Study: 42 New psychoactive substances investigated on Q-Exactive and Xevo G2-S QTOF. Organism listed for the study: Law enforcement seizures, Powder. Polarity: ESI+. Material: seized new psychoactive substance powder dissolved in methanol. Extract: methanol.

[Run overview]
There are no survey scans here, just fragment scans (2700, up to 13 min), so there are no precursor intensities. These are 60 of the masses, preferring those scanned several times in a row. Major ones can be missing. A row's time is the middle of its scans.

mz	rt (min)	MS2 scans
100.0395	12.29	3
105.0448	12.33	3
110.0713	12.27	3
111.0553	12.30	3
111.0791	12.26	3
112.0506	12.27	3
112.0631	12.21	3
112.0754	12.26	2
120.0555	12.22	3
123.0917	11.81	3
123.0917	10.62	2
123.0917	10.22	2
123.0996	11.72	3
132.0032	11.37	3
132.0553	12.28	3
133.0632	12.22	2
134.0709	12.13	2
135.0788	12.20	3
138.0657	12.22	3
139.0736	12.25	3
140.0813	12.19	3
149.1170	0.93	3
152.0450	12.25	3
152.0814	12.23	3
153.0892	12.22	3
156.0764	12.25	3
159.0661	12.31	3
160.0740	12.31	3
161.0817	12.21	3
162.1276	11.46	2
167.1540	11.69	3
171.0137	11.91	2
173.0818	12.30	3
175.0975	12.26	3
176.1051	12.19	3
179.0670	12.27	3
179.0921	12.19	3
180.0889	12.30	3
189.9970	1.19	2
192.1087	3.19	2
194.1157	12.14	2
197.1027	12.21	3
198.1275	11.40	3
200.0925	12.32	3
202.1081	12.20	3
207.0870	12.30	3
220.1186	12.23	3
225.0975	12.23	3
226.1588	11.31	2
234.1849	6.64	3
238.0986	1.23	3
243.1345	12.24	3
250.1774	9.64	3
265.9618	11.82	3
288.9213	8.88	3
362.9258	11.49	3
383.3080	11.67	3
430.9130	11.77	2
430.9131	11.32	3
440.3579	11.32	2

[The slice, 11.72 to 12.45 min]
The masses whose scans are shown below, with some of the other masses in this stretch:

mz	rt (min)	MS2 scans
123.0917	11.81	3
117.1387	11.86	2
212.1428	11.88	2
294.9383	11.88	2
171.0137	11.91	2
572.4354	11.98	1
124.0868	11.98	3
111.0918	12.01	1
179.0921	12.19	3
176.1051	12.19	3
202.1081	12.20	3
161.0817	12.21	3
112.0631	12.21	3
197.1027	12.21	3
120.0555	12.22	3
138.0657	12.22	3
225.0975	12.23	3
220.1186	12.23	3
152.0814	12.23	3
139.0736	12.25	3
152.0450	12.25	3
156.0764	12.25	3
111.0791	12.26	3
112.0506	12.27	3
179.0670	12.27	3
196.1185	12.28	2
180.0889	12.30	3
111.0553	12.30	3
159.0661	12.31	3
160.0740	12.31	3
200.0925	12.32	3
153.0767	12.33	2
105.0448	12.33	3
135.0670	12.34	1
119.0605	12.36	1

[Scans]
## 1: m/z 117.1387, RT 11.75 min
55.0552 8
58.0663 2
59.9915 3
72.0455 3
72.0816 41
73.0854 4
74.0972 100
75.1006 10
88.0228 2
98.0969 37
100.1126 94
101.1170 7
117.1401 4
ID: C6H17N2+; most likely C6H16N2 as [M+H]+. No structure assigned. Likely class: Organonitrogen compounds.
Possible structures for C6H16N2 [M+H]+ (probability): 13% N',N'-diethylethane-1,2-diamine, CCN(CC)CCN; 87% other
Peaks: 55.0552: C4H7+; 72.0816: C4H10N+; 74.0972: C4H12N+; 100.1126: C6H14N+; 117.1401: precursor

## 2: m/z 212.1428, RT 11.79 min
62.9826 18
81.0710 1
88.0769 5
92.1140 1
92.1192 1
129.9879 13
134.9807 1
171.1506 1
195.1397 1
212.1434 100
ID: Fragments with one fitting formula: 81.0710 C6H9+.

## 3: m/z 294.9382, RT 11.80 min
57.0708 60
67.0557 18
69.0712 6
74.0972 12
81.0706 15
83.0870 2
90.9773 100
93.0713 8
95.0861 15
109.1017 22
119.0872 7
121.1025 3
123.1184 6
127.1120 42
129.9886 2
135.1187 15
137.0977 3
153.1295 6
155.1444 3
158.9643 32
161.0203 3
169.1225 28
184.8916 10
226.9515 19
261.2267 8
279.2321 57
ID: Reads as salt cluster ion. This scan alone may not settle the call.

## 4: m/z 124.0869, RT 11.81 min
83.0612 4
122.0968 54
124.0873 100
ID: Best ion formula, uncertain: C6H10N3+.

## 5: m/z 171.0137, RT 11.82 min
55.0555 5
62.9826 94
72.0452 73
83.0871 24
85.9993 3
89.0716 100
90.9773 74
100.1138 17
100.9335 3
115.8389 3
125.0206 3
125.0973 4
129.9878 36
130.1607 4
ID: Unknown.

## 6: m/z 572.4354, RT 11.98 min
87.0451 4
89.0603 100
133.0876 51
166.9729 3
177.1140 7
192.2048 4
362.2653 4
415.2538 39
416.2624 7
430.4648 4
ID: C28H62NO10+; most likely C28H58O10 as [M+NH4]+. No structure assigned. Likely class: Organooxygen compounds.
Possible structures for C28H58O10 [M+NH4]+ (probability): 13% CCCCCCCCCCOCCOCCOCCOCCOCCOCCOCCOCCOCCO; 5% CCCCCCC(CCC)OCCOCCOCCOCCOCCOCCOCCOCCOCCO; 4% CCCCCCCCC(C)OCCOCCOCCOCCOCCOCCOCCOCCOCCO (in silico); 78% other
Peaks: 89.0603: C4H9O2+; 133.0876: C6H13O3+; 177.1140: C8H17O4+; 415.2538: C18H39O10+

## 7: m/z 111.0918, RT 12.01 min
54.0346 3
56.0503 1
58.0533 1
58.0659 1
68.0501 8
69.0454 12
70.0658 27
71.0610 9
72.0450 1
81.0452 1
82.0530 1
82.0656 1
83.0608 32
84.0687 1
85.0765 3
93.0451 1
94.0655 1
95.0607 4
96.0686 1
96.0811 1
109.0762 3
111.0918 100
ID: The ion is C6H11N2+.
Peaks: 54.0346: C3H4N+; 68.0501: C4H6N+; 69.0454: C3H5N2+; 70.0658: C4H8N+; 71.0610: C3H7N2+; 83.0608: C4H7N2+; 85.0765: C4H9N2+; 94.0655: C6H8N+; 95.0607: C5H7N2+; 111.0918: precursor

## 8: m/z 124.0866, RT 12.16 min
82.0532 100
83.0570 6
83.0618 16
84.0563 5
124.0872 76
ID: The ion is C6H10N3+.
Peaks: 83.0618: C4H7N2+; 124.0872: precursor

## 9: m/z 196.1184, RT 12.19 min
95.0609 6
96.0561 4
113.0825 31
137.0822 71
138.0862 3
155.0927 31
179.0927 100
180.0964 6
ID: The ion is C8H14N5O+.
Peaks: 95.0609: C5H7N2+; 96.0561: C4H6N3+; 113.0825: C4H9N4+; 137.0822: C6H9N4+; 155.0927: C6H11N4O+; 179.0927: C8H11N4O+

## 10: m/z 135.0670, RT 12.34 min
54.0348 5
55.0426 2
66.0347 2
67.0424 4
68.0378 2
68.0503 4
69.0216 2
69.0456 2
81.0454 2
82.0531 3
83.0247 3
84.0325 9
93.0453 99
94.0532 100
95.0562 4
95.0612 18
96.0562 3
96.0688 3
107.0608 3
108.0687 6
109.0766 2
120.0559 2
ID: C6H7N4+; most likely C6H6N4 as [M+H]+. No structure assigned.
Peaks: 54.0348: C3H4N+; 93.0453: C5H5N2+; 95.0612: C5H7N2+

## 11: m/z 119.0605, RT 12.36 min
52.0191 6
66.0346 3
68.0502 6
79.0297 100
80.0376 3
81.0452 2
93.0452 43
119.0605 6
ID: Best ion formula, uncertain: C7H7N2+.
Peaks: 52.0191: C3H2N+; 79.0297: C4H3N2+; 93.0452: C5H5N2+; 119.0605: precursor

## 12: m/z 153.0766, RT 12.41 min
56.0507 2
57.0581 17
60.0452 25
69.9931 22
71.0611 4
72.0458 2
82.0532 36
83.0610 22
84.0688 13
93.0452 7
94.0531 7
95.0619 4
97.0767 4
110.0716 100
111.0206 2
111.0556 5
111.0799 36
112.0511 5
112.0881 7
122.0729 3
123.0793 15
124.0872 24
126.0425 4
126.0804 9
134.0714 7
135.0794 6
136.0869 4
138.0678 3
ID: The ion is C6H9N4O+. This ion alone may not settle the call.
Peaks: 60.0452: C2H6NO+; 71.0611: C3H7N2+; 83.0610: C4H7N2+; 93.0452: C5H5N2+; 110.0716: C5H8N3+; 111.0556: C5H7N2O+; 112.0511: C4H6N3O+

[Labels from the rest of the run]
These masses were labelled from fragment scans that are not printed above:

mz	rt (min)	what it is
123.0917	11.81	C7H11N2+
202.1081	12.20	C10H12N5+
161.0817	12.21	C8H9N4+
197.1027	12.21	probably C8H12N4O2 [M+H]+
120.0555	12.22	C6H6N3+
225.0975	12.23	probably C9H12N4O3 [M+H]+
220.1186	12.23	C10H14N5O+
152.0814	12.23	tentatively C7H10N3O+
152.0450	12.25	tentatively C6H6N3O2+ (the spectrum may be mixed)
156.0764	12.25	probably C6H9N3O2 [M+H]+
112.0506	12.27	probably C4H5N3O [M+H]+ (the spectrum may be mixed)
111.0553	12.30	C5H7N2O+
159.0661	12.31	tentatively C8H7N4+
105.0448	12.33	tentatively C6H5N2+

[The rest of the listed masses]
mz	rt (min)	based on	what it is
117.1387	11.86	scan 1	probably C6H16N2 [M+H]+
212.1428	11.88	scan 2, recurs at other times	unknown (perhaps background, or a peak's tail)
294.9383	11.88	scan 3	probably a salt cluster ion
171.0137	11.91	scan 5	unknown
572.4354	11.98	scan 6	probably C28H58O10 [M+NH4]+
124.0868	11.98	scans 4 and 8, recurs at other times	tentatively C6H10N3+ (perhaps background, or a peak's tail)
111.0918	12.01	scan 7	C6H11N2+
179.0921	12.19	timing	probably [M+H-H2O]+ of the molecule that gives 197.1027 (C8H12N4O2)
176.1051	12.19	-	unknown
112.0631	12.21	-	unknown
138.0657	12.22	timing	probably [M+H-H2O]+ of the molecule that gives 156.0764 (C6H9N3O2)
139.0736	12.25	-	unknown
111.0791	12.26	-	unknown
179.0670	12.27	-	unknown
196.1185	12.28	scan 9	C8H14N5O+
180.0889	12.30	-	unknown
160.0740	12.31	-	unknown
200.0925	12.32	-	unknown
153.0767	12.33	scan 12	probably C6H9N4O+
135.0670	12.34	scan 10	probably C6H6N4 [M+H]+
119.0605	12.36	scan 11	tentatively C7H7N2+

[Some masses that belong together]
- At 12.21 min, 2 masses probably come from one molecule, C8H12N4O2: 197.1027 [M+H]+ and 179.0921 [M+H-H2O]+.
- At 12.25 min, 2 masses probably come from one molecule, C6H9N3O2: 156.0764 [M+H]+ and 138.0657 [M+H-H2O]+.